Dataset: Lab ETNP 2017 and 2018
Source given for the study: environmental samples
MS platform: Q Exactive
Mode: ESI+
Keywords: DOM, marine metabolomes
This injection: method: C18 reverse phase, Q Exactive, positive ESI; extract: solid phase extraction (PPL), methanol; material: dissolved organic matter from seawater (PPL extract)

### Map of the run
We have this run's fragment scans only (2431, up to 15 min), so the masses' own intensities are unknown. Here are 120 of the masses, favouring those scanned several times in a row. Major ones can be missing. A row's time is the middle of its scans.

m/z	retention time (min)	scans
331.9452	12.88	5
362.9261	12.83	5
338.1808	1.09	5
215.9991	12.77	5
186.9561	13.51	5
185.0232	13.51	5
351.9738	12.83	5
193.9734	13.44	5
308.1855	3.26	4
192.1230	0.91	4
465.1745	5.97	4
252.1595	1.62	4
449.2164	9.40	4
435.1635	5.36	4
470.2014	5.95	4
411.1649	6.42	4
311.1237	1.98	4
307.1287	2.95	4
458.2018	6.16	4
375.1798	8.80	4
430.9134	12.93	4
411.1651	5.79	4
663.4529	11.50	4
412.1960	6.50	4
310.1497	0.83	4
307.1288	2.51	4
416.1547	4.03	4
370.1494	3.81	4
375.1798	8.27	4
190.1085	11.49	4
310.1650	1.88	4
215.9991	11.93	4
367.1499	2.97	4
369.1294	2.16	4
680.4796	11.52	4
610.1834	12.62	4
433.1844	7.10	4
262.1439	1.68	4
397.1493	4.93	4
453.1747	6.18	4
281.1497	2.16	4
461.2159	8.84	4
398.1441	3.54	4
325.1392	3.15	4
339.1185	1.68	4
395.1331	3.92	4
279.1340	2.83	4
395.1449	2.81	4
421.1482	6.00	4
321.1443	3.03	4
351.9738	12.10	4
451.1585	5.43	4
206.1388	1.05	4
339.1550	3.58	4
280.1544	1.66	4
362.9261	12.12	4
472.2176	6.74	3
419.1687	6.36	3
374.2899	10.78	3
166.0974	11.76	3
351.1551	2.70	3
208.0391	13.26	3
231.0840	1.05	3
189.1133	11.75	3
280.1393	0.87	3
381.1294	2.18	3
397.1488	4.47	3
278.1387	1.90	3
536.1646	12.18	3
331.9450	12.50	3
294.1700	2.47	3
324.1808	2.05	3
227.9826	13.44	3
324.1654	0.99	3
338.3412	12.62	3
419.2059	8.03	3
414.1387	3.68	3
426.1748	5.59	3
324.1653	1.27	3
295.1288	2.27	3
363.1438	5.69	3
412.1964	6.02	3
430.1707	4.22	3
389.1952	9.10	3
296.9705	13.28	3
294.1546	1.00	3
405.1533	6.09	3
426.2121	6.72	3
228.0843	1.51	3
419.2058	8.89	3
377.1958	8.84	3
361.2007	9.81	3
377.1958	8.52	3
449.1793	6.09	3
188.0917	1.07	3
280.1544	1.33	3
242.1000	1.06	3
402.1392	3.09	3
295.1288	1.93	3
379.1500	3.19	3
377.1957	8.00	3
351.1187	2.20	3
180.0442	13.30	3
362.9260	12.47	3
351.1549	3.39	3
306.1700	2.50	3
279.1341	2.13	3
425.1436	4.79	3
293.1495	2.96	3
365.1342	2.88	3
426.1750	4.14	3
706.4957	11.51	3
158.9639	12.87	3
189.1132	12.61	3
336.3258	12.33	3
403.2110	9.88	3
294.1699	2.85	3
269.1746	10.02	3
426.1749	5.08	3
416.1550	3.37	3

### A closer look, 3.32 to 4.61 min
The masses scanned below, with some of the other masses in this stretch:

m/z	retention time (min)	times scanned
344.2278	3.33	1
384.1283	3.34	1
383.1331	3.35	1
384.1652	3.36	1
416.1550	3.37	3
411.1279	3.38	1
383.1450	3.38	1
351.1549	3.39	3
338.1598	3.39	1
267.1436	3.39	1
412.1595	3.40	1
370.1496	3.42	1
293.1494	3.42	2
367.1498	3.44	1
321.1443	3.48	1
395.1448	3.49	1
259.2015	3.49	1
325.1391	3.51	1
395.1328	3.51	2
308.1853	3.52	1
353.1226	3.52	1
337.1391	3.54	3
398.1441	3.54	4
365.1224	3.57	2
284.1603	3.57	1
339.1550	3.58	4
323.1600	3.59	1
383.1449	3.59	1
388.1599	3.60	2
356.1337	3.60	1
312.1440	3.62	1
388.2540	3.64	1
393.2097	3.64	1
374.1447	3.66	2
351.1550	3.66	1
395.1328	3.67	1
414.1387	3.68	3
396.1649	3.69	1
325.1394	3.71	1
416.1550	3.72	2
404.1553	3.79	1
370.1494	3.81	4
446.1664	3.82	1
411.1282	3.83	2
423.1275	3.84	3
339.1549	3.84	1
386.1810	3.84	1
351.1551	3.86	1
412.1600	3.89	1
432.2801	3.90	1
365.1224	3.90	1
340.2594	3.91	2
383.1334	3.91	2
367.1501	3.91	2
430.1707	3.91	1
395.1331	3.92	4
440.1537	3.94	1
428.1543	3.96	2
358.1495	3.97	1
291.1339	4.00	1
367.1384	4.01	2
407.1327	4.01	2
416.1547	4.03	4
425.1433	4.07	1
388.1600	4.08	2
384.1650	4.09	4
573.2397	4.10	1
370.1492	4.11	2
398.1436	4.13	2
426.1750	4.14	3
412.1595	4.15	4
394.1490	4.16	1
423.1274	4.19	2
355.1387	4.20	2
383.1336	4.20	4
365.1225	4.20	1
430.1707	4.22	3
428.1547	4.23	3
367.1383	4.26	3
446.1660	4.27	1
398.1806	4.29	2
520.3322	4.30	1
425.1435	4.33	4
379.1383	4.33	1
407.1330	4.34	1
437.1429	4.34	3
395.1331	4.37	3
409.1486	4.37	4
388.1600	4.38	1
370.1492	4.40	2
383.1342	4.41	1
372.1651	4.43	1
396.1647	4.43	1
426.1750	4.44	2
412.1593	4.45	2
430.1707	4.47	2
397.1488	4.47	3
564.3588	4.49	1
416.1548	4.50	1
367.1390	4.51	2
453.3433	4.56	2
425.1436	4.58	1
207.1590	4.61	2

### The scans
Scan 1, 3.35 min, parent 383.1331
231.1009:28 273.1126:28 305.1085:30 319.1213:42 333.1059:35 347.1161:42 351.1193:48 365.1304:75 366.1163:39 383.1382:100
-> No formula scored well. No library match.

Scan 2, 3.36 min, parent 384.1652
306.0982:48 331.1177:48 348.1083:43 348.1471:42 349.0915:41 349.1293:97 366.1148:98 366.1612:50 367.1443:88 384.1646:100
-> Composition C18H26NO8+; not identified further.

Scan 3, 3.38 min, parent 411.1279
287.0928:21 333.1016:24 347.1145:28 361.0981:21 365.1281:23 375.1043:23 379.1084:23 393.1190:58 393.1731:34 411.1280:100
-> C19H23O10+; most likely C19H22O10 as [M+H]+. No structure assigned.

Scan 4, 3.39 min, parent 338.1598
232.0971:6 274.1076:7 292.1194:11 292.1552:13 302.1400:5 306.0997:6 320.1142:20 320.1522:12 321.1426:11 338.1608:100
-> Ion formula probably C17H24NO6+. This scan alone may not settle the call.

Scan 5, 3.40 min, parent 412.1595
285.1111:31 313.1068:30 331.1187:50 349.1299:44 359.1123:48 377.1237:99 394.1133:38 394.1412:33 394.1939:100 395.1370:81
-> Composition C19H26NO9+; not identified further. This scan alone may not settle the call.

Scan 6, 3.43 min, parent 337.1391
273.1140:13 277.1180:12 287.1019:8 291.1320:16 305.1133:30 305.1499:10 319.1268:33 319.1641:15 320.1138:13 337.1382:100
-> Composition C16H21N2O6+; not identified further. Confidence 0.95.
Assigned peaks:
277.1180 = C14H17N2O4+ loss of C2H4O2
287.1019 = C15H15N2O4+
305.1133 = C15H17N2O5+ loss of CH4O
320.1138 = C16H18NO6+ loss of NH3
337.1382 = C16H21N2O6+ (precursor)

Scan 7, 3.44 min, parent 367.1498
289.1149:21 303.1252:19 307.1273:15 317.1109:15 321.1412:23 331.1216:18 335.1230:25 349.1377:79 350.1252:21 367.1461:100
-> Mass differences fit CH4O to 335.1230. No formula scored well. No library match.

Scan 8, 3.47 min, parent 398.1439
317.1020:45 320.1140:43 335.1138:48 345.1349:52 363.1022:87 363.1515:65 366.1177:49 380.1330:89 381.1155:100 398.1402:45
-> Ion formula probably C18H24NO9+.

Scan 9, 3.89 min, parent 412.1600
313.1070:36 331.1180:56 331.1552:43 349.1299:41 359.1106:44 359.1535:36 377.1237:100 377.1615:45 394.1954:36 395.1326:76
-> Composition C19H26NO9+; not identified further.

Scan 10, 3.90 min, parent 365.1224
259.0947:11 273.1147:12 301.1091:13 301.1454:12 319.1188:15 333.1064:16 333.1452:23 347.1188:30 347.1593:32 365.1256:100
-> No formula scored well. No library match.

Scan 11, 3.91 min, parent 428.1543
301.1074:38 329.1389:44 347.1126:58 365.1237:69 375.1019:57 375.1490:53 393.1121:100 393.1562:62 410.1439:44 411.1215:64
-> Composition C19H26NO10+; not identified further. Confidence 0.99.
Assigned peaks:
301.1074 = C17H17O5+
347.1126 = C18H19O7+
365.1237 = C18H21O8+ loss of CH5NO2
410.1439 = C19H24NO9+ loss of H2O

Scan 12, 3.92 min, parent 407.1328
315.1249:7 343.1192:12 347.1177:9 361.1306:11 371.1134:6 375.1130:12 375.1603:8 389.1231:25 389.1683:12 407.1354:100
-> Ion formula probably C20H23O9+. Another ion of the same compound would help confirm this.

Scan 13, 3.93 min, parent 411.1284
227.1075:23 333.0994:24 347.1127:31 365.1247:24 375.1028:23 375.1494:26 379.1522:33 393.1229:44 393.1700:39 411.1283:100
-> Ion formula probably C19H23O10+. This scan alone may not settle the call.

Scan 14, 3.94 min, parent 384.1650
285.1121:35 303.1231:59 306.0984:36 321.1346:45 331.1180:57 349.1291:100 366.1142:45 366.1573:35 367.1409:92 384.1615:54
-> Mass differences fit H2O + NH3 to 349.1291. No formula scored well. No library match.

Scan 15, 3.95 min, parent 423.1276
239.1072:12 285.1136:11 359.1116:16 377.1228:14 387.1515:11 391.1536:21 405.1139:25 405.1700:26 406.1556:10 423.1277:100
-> Composition C20H23O10+; not identified further. This scan alone may not settle the call.

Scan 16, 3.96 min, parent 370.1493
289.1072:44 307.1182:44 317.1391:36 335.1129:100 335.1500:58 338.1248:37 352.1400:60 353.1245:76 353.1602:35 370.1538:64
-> Mass differences fit H2O to 352.1400, H2O + NH3 to 335.1129. No formula scored well. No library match.

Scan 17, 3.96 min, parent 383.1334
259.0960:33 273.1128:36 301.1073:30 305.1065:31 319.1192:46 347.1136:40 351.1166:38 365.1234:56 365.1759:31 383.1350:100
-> C18H23O9+; most likely C18H22O9 as [M+H]+. No structure assigned. Confidence 0.87.
Assigned peaks:
259.0960 = C15H15O4+ loss of C3H8O5
273.1128 = C16H17O4+ loss of C2H6O5
301.1073 = C17H17O5+
365.1234 = C18H21O8+ loss of H2O
383.1350 = C18H23O9+ (precursor)

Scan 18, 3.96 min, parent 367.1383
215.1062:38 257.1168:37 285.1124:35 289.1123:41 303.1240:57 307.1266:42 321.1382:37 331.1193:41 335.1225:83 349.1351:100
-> No formula scored well. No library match.

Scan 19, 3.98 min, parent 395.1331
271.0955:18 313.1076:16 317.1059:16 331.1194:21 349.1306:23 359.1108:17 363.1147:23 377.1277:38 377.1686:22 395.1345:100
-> Ion formula probably C19H23O9+.

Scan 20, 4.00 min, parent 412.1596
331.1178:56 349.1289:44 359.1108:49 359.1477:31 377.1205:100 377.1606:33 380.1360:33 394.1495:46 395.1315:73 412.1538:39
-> Composition C19H26NO9+; not identified further.

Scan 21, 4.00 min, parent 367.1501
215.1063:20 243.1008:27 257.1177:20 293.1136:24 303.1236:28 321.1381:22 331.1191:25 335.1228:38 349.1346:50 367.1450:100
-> No formula scored well. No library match.

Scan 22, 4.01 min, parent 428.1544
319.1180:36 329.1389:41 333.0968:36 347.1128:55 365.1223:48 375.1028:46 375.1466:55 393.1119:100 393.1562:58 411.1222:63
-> C19H26NO10+; most likely C19H22O10 as [M+NH4]+. No structure assigned. Confidence 0.96.
Assigned peaks:
319.1180 = C17H19O6+ loss of C2H7NO4
333.0968 = C17H17O7+
347.1128 = C18H19O7+
365.1223 = C18H21O8+ loss of CH5NO2

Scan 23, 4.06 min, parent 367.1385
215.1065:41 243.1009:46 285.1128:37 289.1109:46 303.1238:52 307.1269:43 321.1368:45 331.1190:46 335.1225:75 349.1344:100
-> Mass differences fit CH2O2 + H2O to 303.1238. No formula scored well. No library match.

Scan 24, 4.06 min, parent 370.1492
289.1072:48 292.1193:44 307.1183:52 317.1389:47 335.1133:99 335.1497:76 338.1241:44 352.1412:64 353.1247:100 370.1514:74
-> Composition C17H24NO8+; not identified further.

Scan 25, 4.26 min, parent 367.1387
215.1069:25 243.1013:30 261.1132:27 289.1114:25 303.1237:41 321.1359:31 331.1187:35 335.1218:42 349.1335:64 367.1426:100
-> Mass differences fit 2 H2O to 331.1187, CH2O2 + H2O to 303.1237. No formula scored well. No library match.

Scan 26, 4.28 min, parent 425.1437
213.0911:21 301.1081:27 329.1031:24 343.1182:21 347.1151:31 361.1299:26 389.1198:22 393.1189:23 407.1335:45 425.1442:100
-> C20H25O10+; most likely C20H24O10 as [M+H]+. No structure assigned. Confidence 0.86.
Assigned peaks:
213.0911 = C14H13O2+
343.1182 = C19H19O6+
393.1189 = C19H21O9+ loss of CH4O
407.1335 = C20H23O9+ loss of H2O
425.1442 = C20H25O10+ (precursor)

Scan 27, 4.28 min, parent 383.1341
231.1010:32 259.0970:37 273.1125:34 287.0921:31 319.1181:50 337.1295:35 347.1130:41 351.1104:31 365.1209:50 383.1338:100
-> C18H23O9+; most likely C18H22O9 as [M+H]+. No structure assigned. Confidence 0.91.
Assigned peaks:
231.1010 = C14H15O3+ loss of C4H8O6
259.0970 = C15H15O4+ loss of C3H8O5
273.1125 = C16H17O4+ loss of C2H6O5
287.0921 = C16H15O5+
319.1181 = C17H19O6+ loss of CH2O2 + H2O
347.1130 = C18H19O7+ loss of 2 H2O
383.1338 = C18H23O9+ (precursor)

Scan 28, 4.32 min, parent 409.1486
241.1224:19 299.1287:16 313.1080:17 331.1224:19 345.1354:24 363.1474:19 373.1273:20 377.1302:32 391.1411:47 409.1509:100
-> C20H25O9+; most likely C20H24O9 as [M+H]+. No structure assigned. Confidence 0.90.
Assigned peaks:
241.1224 = C16H17O2+ loss of C4H8O7
299.1287 = C18H19O4+ loss of C2H6O5
313.1080 = C18H17O5+
373.1273 = C20H21O7+ loss of 2 H2O
409.1509 = C20H25O9+ (precursor)

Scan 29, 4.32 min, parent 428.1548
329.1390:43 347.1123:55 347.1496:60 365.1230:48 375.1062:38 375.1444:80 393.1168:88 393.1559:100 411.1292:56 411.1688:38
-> C19H26NO10+; most likely C19H22O10 as [M+NH4]+. No structure assigned. Confidence 0.71.
Assigned peaks:
347.1123 = C18H19O7+
365.1230 = C18H21O8+ loss of CH5NO2
393.1168 = C19H21O9+ loss of H2O + NH3
411.1292 = C19H23O10+ loss of NH3

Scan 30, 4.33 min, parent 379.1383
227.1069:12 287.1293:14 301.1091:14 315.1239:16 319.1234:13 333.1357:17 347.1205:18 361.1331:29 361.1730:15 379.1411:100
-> No formula scored well. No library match.

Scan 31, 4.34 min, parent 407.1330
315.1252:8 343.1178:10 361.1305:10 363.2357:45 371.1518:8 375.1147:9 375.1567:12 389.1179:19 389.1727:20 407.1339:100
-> Appears at about the same time as scan 26, and the two masses fit one molecule, C20H24O10, as [M+H]+ there and [M+H-H2O]+ here. That would make the ion C20H23O9+.

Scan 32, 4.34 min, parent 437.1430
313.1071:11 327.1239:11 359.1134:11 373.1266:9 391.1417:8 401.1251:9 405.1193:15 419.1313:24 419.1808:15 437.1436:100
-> Ion formula probably C21H25O10+. This scan alone may not settle the call.

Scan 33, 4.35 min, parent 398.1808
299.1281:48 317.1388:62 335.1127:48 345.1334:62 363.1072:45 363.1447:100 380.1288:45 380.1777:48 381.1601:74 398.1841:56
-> Mass differences fit H2O + NH3 to 363.1447. No formula scored well. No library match.

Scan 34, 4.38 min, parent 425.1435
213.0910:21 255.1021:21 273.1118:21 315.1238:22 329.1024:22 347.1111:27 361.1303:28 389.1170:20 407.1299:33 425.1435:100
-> C20H25O10+; most likely C20H24O10 as [M+H]+. No structure assigned. Confidence 0.86.
Assigned peaks:
213.0910 = C14H13O2+
255.1021 = C16H15O3+ loss of C4H10O7
273.1118 = C16H17O4+ loss of C4H8O6
329.1024 = C18H17O6+
425.1435 = C20H25O10+ (precursor)

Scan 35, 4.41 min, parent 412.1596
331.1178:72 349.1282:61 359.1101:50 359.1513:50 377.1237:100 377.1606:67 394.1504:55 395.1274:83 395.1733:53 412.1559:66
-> Mass differences fit H2O to 394.1504, H2O + NH3 to 377.1237. No formula scored well. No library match.

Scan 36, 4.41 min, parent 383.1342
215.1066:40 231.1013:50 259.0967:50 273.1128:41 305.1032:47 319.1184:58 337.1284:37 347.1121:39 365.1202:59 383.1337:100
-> C18H23O9+; most likely C18H22O9 as [M+H]+. No structure assigned. Confidence 0.87.
Assigned peaks:
215.1066 = C14H15O2+ loss of C4H8O7
231.1013 = C14H15O3+ loss of C4H8O6
259.0967 = C15H15O4+ loss of C3H8O5
273.1128 = C16H17O4+ loss of C2H6O5
319.1184 = C17H19O6+ loss of CH2O2 + H2O
337.1284 = C17H21O7+ loss of CH2O2
347.1121 = C18H19O7+ loss of 2 H2O
383.1337 = C18H23O9+ (precursor)

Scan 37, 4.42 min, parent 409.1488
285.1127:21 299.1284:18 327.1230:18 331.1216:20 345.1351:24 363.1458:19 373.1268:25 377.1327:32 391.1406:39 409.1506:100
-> C20H25O9+; most likely C20H24O9 as [M+H]+. No structure assigned. Confidence 0.90.
Assigned peaks:
285.1127 = C17H17O4+ loss of C3H8O5
299.1284 = C18H19O4+ loss of C2H6O5
327.1230 = C19H19O5+
409.1506 = C20H25O9+ (precursor)

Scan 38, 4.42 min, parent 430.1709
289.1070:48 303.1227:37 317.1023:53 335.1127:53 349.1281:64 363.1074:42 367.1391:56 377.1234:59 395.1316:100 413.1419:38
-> Composition C19H28NO10+; not identified further. Confidence 1.00.
Assigned peaks:
289.1070 = C16H17O5+
303.1227 = C17H19O5+
317.1023 = C17H17O6+
335.1127 = C17H19O7+
349.1281 = C18H21O7+
363.1074 = C18H19O8+
367.1391 = C18H23O8+ loss of CH5NO2
377.1234 = C19H21O8+ loss of 2 H2O + NH3

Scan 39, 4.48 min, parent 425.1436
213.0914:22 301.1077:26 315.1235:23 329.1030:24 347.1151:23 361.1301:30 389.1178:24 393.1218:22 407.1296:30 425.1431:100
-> C20H25O10+; most likely C20H24O10 as [M+H]+. No structure assigned. Confidence 0.86.
Assigned peaks:
213.0914 = C14H13O2+
301.1077 = C17H17O5+ loss of C3H8O5
315.1235 = C18H19O5+ loss of C2H6O5
425.1431 = C20H25O10+ (precursor)

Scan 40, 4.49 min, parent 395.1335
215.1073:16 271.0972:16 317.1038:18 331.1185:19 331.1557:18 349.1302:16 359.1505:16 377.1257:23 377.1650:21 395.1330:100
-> C19H23O9+; most likely C19H22O9 as [M+H]+. No structure assigned. Confidence 0.88.
Assigned peaks:
215.1073 = C14H15O2+ loss of C5H8O7
271.0972 = C16H15O4+ loss of C3H8O5
331.1185 = C18H19O6+ loss of CH2O2 + H2O
395.1330 = C19H23O9+ (precursor)

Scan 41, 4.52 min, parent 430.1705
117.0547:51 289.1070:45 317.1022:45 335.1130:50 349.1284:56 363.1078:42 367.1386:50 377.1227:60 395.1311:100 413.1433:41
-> C19H28NO10+; most likely C19H24O10 as [M+NH4]+. No structure assigned. Confidence 0.97.
Assigned peaks:
117.0547 = C5H9O3+
289.1070 = C16H17O5+
317.1022 = C17H17O6+
335.1130 = C17H19O7+
349.1284 = C18H21O7+
363.1078 = C18H19O8+
367.1386 = C18H23O8+ loss of CH5NO2
377.1227 = C19H21O8+ loss of 2 H2O + NH3
413.1433 = C19H25O10+ loss of NH3

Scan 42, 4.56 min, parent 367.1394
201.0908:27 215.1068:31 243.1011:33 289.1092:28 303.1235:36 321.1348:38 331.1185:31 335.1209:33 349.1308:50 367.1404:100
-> C18H23O8+; most likely C18H22O8 as [M+H]+. No structure assigned. Confidence 0.96.
Assigned peaks:
201.0908 = C13H13O2+ loss of C5H10O6
215.1068 = C14H15O2+ loss of C4H8O6
243.1011 = C15H15O3+ loss of C3H8O5
303.1235 = C17H19O5+ loss of CH2O2 + H2O
331.1185 = C18H19O6+ loss of 2 H2O
367.1404 = C18H23O8+ (precursor)

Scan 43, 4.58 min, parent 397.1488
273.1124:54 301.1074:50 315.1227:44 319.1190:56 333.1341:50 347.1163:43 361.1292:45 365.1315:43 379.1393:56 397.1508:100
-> C19H25O9+; most likely C19H24O9 as [M+H]+. No structure assigned. Confidence 0.93.
Assigned peaks:
273.1124 = C16H17O4+ loss of C3H8O5
301.1074 = C17H17O5+
315.1227 = C18H19O5+
333.1341 = C18H21O6+ loss of CH2O2 + H2O
379.1393 = C19H23O8+ loss of H2O
397.1508 = C19H25O9+ (precursor)

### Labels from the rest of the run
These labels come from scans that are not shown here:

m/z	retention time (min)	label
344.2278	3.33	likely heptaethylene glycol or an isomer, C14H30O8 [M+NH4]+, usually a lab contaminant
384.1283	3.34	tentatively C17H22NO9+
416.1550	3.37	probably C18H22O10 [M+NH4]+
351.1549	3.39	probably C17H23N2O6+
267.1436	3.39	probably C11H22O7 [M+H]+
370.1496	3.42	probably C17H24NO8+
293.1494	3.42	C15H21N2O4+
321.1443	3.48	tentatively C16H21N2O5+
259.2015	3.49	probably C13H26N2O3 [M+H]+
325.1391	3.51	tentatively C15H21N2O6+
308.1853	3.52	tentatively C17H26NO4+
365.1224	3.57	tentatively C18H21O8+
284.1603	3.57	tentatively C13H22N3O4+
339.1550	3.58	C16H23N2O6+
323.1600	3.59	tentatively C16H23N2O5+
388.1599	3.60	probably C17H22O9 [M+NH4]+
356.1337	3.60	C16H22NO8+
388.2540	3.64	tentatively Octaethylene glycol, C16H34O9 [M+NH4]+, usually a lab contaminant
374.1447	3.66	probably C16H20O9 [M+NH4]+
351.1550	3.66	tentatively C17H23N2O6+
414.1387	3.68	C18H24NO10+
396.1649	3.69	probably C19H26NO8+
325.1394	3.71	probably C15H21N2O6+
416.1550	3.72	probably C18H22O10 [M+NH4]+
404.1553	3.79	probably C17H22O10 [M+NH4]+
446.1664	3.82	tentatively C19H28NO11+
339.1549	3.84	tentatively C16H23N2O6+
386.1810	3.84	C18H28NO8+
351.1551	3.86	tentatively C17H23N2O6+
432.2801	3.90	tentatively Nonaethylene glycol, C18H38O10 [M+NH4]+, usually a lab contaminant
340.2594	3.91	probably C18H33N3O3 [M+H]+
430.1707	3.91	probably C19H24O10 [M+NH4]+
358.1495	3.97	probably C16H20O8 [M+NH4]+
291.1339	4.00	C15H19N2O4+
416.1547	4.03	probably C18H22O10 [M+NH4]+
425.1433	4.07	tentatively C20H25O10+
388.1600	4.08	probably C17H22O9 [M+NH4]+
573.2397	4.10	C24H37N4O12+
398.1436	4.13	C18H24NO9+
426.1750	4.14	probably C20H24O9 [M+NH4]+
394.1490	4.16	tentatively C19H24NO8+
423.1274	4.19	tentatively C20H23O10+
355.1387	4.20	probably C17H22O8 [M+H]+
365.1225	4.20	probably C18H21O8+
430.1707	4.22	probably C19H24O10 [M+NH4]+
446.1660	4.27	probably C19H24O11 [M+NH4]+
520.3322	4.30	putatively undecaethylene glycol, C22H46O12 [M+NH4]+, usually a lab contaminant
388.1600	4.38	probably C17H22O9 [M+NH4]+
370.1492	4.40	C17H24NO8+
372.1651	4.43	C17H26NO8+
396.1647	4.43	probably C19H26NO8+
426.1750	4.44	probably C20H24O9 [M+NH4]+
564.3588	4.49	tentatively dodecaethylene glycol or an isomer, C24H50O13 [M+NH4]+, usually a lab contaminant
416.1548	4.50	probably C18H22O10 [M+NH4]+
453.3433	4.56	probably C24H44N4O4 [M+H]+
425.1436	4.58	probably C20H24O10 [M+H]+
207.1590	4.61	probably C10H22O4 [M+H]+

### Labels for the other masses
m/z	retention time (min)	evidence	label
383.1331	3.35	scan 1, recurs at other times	unassigned (perhaps background, or a peak's tail)
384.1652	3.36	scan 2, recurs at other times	probably C18H26NO8+ (perhaps background, or a peak's tail)
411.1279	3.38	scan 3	probably C19H22O10 [M+H]+
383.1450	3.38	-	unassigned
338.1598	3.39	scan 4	tentatively C17H24NO6+
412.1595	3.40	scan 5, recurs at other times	probably C19H26NO9+ (perhaps background, or a peak's tail)
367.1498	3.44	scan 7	unassigned
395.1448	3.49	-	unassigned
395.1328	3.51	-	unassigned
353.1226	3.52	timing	probably [M+H-H2O]+ of the molecule that gives 388.1599 (C17H22O9)
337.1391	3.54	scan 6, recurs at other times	C16H21N2O6+ (perhaps background, or a peak's tail)
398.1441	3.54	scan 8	tentatively C18H24NO9+
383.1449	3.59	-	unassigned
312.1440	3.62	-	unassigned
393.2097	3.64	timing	probably [M+Na]+ of the molecule that gives 388.2540 (tentatively Octaethylene glycol), usually a lab contaminant
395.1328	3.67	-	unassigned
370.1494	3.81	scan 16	unassigned
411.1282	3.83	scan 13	tentatively C19H23O10+
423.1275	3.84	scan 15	probably C20H23O10+
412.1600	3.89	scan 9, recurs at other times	probably C19H26NO9+ (perhaps background, or a peak's tail)
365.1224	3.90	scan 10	unassigned
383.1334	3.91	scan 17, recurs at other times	probably C18H22O9 [M+H]+ (perhaps background, or a peak's tail)
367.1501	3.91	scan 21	unassigned
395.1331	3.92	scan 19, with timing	probably [M+H-H2O]+ of the molecule that gives 430.1707 (C19H24O10)
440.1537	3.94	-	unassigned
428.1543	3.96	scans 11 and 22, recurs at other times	probably C19H22O10 [M+NH4]+ (perhaps background, or a peak's tail)
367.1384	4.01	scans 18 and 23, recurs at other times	unassigned (perhaps background, or a peak's tail)
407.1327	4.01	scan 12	tentatively C20H23O9+
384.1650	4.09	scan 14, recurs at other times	unassigned (perhaps background, or a peak's tail)
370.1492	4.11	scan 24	probably C17H24NO8+
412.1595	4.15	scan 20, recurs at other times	probably C19H26NO9+ (perhaps background, or a peak's tail)
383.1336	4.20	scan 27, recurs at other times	probably C18H22O9 [M+H]+ (perhaps background, or a peak's tail)
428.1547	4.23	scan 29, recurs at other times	probably C19H22O10 [M+NH4]+ (perhaps background, or a peak's tail)
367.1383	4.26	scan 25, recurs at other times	unassigned (perhaps background, or a peak's tail)
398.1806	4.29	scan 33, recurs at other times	unassigned (perhaps background, or a peak's tail)
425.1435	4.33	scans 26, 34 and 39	probably C20H24O10 [M+H]+
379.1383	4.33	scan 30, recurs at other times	unassigned (perhaps background, or a peak's tail)
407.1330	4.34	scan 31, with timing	probably [M+H-H2O]+ of the molecule that gives 425.1435 (C20H24O10)
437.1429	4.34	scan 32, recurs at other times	tentatively C21H25O10+ (perhaps background, or a peak's tail)
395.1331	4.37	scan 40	probably C19H22O9 [M+H]+
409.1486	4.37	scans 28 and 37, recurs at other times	probably C20H24O9 [M+H]+ (perhaps background, or a peak's tail)
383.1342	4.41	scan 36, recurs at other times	probably C18H22O9 [M+H]+ (perhaps background, or a peak's tail)
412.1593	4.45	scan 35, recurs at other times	unassigned (perhaps background, or a peak's tail)
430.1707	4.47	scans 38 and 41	probably C19H24O10 [M+NH4]+
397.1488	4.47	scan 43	probably C19H24O9 [M+H]+
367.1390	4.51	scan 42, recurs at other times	probably C18H22O8 [M+H]+ (perhaps background, or a peak's tail)

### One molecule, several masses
- At 3.60 min, 2 masses probably come from one molecule, C17H22O9: 388.1599 [M+NH4]+ and 353.1226 [M+H-H2O]+.
- At 3.64 min, 2 masses probably come from one molecule, tentatively Octaethylene glycol (C16H34O9), usually a lab contaminant: 388.2540 [M+NH4]+ and 393.2097 [M+Na]+.
- At 3.91 min, 2 masses probably come from one molecule, C19H24O10: 430.1707 [M+NH4]+ and 395.1331 [M+H-H2O]+.
- At 4.33 min, 2 masses probably come from one molecule, C20H24O10: 425.1435 [M+H]+ and 407.1330 [M+H-H2O]+.